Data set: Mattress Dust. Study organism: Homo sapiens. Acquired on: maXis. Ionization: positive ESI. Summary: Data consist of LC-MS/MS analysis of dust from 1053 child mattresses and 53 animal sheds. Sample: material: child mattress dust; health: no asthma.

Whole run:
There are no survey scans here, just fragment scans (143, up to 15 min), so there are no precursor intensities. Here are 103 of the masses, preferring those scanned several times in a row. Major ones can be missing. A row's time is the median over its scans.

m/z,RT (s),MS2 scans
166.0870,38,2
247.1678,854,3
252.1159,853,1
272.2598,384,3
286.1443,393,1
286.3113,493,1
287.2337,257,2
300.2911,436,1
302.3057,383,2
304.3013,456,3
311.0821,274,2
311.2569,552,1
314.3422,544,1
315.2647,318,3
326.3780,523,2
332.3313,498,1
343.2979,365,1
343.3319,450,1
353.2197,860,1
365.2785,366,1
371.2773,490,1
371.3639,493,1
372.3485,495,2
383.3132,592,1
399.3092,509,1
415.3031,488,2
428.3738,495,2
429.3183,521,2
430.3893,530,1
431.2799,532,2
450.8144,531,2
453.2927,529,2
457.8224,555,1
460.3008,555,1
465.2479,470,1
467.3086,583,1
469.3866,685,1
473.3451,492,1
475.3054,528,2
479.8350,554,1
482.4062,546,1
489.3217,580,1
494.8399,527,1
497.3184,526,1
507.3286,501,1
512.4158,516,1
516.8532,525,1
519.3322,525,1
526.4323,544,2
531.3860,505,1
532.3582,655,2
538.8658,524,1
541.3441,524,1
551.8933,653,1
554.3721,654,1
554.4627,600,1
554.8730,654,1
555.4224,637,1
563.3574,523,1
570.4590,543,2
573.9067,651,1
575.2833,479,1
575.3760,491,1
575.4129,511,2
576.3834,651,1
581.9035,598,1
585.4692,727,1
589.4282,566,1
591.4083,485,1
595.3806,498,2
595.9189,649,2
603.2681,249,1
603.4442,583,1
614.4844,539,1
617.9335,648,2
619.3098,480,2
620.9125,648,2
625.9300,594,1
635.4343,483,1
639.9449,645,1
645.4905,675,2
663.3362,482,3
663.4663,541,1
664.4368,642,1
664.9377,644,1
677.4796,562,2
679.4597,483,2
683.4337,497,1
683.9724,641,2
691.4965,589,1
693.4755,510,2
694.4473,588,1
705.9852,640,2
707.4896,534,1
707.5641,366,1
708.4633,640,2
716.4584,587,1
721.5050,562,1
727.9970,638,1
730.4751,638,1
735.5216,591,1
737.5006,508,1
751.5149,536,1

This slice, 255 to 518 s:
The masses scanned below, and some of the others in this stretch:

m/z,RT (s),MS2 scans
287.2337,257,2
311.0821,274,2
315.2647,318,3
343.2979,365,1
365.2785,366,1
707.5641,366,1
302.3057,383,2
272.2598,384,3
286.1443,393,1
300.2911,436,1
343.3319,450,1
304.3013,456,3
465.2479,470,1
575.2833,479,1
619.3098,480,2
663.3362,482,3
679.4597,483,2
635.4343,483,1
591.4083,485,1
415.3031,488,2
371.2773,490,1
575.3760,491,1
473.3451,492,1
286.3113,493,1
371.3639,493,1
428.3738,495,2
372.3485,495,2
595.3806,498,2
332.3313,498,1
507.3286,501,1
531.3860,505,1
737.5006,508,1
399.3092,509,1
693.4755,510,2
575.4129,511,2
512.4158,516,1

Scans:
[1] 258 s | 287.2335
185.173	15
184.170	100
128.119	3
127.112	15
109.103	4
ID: [M+H]+ of C15H30N2O3, probably carboxymethyl-dimethyl-[3-(octanoylamino)propyl]azanium, CCCCCCCC(=O)NCCC[N+](C)(C)CC(=O)[O-]. Confidence 0.82.
Peak formulas, by exact mass:
- 127.112 C8H15O+ from *C(=O)CCCCCCC
- 184.170 C11H22NO+ from *CCCNC(=O)CCCCCCC
Chance of each structure for C15H30N2O3 [M+H]+:
- carboxymethyl-dimethyl-[3-(octanoylamino)propyl]azanium, CCCCCCCC(=O)NCCC[N+](C)(C)CC(=O)[O-] 82%
- none of these 18%

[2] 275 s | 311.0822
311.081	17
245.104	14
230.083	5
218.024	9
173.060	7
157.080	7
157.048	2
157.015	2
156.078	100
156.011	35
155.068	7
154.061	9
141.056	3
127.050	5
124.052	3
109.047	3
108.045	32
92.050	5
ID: [M+H]+ of C12H14N4O4S, probably Sulfadimethoxine, COc1cc(NS(=O)(=O)c2ccc(N)cc2)nc(OC)n1. Confidence 0.79. Likely class: Benzene and substituted derivatives.
Peak formulas, by exact mass:
- 92.050 C6H6N+ from *c1ccc(N)cc1
- 108.045 C6H6NO+
- 127.050 C5H7N2O2+ loss of C7H8N2O2S
- 154.061 C6H8N3O2+ from *Nc1cc(OC)nc(OC)n1
- 156.011 C6H6NO2S+ from *S(=O)(=O)c1ccc(N)cc1
- 218.024 C6H8N3O4S+ from *S(=O)(=O)Nc1cc(OC)nc(OC)n1
- 245.104 C12H13N4O2+ loss of H2O2S
- 311.081 C12H15N4O4S+ precursor
Chance of each structure for C12H14N4O4S [M+H]+:
- Sulfadimethoxine, COc1cc(NS(=O)(=O)c2ccc(N)cc2)nc(OC)n1 79%
- sulphamoprine, COc1cc(OC)nc(NS(=O)(=O)c2ccc(N)cc2)n1 9%
- Sulfadoxine, COc1ncnc(NS(=O)(=O)c2ccc(N)cc2)c1OC 5%
- none of these 7%

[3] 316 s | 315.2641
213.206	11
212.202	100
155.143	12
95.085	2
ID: [M+H]+ of C17H34N2O3; best candidate, uncertain: 2-[3-(decanoylamino)propyl-dimethylazaniumyl]acetate, CCCCCCCCCC(=O)NCCC[N+](C)(C)CC(=O)[O-]. Confidence 0.54.
Peak formulas, by exact mass:
- 155.143 C10H19O+ loss of C7H16N2O2
- 212.202 C13H26NO+ loss of C4H9NO2
Chance of each structure for C17H34N2O3 [M+H]+:
- 2-[3-(decanoylamino)propyl-dimethylazaniumyl]acetate, CCCCCCCCCC(=O)NCCC[N+](C)(C)CC(=O)[O-] 54%
- none of these 46%

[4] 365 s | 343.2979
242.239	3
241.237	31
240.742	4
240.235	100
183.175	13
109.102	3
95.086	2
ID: Composition C19H39N2O3+; not identified further. This ion alone may not settle the call. Some main peaks are unassigned, so the spectrum may be mixed.

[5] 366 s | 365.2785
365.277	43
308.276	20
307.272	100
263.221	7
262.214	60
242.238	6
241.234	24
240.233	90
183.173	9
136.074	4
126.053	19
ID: [M+Na]+ of C19H38N2O3: Lauramidopropyl betaine, CCCCCCCCCCCC(=O)NCCC[N+](C)(C)CC(=O)[O-], or an isomer much like it. Confidence 0.97.
Peak formulas, by exact mass:
- 126.053 C4H9NNaO2+
- 136.074 C6H11NNaO+
- 183.173 C12H23O+ loss of C7H15N2NaO2
- 240.233 C15H30NO+ loss of C4H8NNaO2
- 365.277 C19H38N2NaO3+ precursor

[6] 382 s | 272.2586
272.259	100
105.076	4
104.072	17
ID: Composition C16H34NO2+; not identified further. Confidence 1.00.
Peak formulas, by exact mass:
- 104.072 C4H10NO2+ loss of C12H24
- 272.259 C16H34NO2+ precursor

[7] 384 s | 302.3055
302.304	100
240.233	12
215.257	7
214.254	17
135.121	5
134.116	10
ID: C18H40NO2+; most likely C18H40NO2 as [M]+. No structure assigned. Confidence 0.89. Likely class: Organonitrogen compounds.
Peak formulas, by exact mass:
- 134.116 C6H16NO2+ loss of C12H24
- 214.254 C14H32N+ loss of C4H8O2
- 240.233 C15H30NO+
- 302.304 C18H40NO2+ precursor
Chance of each structure for C18H40NO2 [M]+:
- dodecyl-(2-hydroxy-3-methoxypropyl)-dimethylazanium, CCCCCCCCCCCC[N+](C)(C)CC(O)COC 19%
- dodecyl-[2-(2-hydroxyethoxy)ethyl]-dimethylazanium, CCCCCCCCCCCC[N+](C)(C)CCOCCO 11%
- CCCCCCCCCCCC[N+](C)(C)CCC(O)CO (in silico) 4%
- none of these 66%

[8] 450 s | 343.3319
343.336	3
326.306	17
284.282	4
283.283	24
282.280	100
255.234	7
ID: C20H43N2O2+; most likely C20H42N2O2 as [M+H]+. No structure assigned. Confidence 0.99.
Peak formulas, by exact mass:
- 255.234 C16H31O2+ loss of C4H12N2
- 282.280 C18H36NO+ loss of C2H7NO
- 326.306 C20H40NO2+ loss of NH3

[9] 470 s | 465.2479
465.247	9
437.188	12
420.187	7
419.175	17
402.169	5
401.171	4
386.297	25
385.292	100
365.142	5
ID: Tentatively CCCCCCCCCCCCOCCOCCOCCOCCOS(=O)(=O)O or a related isomer (C20H42O8S, [M+Na]+). Confidence 0.66.
Peak formulas, by exact mass:
- 385.292 C20H42NaO5+ loss of SO3
- 465.247 C20H42NaO8S+ precursor

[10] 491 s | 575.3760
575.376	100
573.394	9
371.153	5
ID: Best ion formula, uncertain: C28H56NaO10+. A better scan would help confirm this.

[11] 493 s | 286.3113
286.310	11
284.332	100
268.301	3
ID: Composition C18H40NO+; not identified further. A better scan would help confirm this. Some main peaks are unassigned, so the spectrum may be mixed.

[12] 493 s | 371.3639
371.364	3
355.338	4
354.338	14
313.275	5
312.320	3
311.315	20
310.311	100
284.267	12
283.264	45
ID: C22H47N2O2+; most likely C22H46N2O2 as [M+H]+. No structure assigned. Confidence 0.98.
Peak formulas, by exact mass:
- 283.264 C18H35O2+ loss of C4H12N2
- 310.311 C20H40NO+ loss of C2H7NO
- 354.338 C22H44NO2+ loss of NH3
- 371.364 C22H47N2O2+ precursor

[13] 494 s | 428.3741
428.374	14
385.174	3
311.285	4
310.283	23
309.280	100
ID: Tentatively CCCCCCCCC=CCCCCCCCC(=O)OCC[N+](C)(CCO)CCO or a related isomer (C25H50NO4, [M]+). Confidence 0.59.
Peak formulas, by exact mass:
- 309.280 C20H37O2+ loss of C5H13NO2
- 428.374 C25H50NO4+ precursor

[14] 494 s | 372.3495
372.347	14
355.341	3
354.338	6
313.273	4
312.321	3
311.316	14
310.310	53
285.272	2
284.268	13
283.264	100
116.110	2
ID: C22H46NO3+; most likely C22H45NO3 as [M+H]+. No structure assigned. Confidence 0.82.
Peak formulas, by exact mass:
- 283.264 C18H35O2+ loss of C4H11NO
- 310.310 C20H40NO+ loss of C2H6O2
- 354.338 C22H44NO2+ loss of H2O
- 372.347 C22H46NO3+ precursor
Chance of each structure for C22H46NO3 [M]+:
- 2-hexadecanoyloxyethyl-(2-hydroxyethyl)-dimethylazanium, CCCCCCCCCCCCCCCC(=O)OCC[N+](C)(C)CCO 11%
- none of these 89%

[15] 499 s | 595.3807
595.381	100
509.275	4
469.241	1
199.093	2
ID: Best ion formula, uncertain: C33H55O9+. A better scan would help confirm this. Confidence 0.82.
Peak formulas, by exact mass:
- 469.241 C24H37O9+ loss of C9H18
- 509.275 C27H41O9+ loss of C6H14
- 595.381 C33H55O9+ precursor

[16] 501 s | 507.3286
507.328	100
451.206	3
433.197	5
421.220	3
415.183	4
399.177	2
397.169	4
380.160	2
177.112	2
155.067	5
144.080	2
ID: Best ion formula, uncertain: C29H47O7+. A better scan would help confirm this.

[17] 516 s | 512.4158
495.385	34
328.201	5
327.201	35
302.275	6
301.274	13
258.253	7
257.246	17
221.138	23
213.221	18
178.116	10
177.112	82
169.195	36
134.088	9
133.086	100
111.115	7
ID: Tentatively Dodecylheptaglycol, CCCCCCCCCCCCOCCOCCOCCOCCOCCOCCOCCO or a related isomer (C26H54O8, [M+NH4]+). Confidence 0.63.
Peak formulas, by exact mass:
- 169.195 C12H25+
- 213.221 C14H29O+
- 221.138 C10H21O5+
- 257.246 C16H33O2+
- 327.201 C14H31O8+ loss of C12H27N
- 495.385 C26H55O8+ loss of NH3

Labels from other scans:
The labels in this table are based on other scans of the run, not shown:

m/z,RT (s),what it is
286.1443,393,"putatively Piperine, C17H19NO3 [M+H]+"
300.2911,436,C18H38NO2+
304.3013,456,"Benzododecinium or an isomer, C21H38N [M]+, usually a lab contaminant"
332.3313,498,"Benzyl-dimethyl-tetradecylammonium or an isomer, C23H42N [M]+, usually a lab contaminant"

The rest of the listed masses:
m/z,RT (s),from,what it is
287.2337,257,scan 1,"likely carboxymethyl-dimethyl-[3-(octanoylamino)propyl]azanium, C15H30N2O3 [M+H]+, usually a lab contaminant"
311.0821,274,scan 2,"likely Sulfadimethoxine, C12H14N4O4S [M+H]+, often an added standard"
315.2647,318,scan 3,"tentatively 2-[3-(decanoylamino)propyl-dimethylazaniumyl]acetate, C17H34N2O3 [M+H]+, usually a lab contaminant"
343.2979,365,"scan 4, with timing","probably [M+H]+ of the molecule that gives 365.2785 (Lauramidopropyl betaine or an isomer), usually a lab contaminant"
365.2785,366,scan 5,"Lauramidopropyl betaine or an isomer, C19H38N2O3 [M+Na]+, usually a lab contaminant"
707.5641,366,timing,"probably [2M+Na]+ of the molecule that gives 365.2785 (Lauramidopropyl betaine or an isomer), usually a lab contaminant"
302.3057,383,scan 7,probably C18H40NO2 [M]+
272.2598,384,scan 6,C16H34NO2+
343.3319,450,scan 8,probably C20H42N2O2 [M+H]+
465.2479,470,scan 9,"tentatively CCCCCCCCCCCCOCCOCCOCCOCCOS(=O)(=O)O or an isomer, C20H42O8S [M+Na]+, usually a lab contaminant"
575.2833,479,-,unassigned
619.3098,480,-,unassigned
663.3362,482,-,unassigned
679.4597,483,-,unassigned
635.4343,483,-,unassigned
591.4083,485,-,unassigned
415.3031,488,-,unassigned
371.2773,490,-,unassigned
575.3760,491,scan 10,tentatively C28H56NaO10+
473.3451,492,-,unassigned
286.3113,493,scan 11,probably C18H40NO+ (the spectrum may be mixed)
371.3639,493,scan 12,probably C22H46N2O2 [M+H]+
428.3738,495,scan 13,"tentatively CCCCCCCCC=CCCCCCCCC(=O)OCC[N+](C)(CCO)CCO or an isomer, C25H50NO4 [M]+, usually a lab contaminant"
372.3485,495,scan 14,probably C22H45NO3 [M+H]+
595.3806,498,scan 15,tentatively C33H55O9+
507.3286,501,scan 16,tentatively C29H47O7+
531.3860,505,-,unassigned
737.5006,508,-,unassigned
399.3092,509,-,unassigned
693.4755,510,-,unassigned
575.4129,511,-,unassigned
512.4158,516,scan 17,"tentatively Dodecylheptaglycol or an isomer, C26H54O8 [M+NH4]+, usually a lab contaminant"

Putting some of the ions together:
- At 366 s, 3 masses probably come from one molecule, Lauramidopropyl betaine or an isomer (C19H38N2O3), usually a lab contaminant: 365.2785 [M+Na]+, 343.2979 [M+H]+ and 707.5641 [2M+Na]+.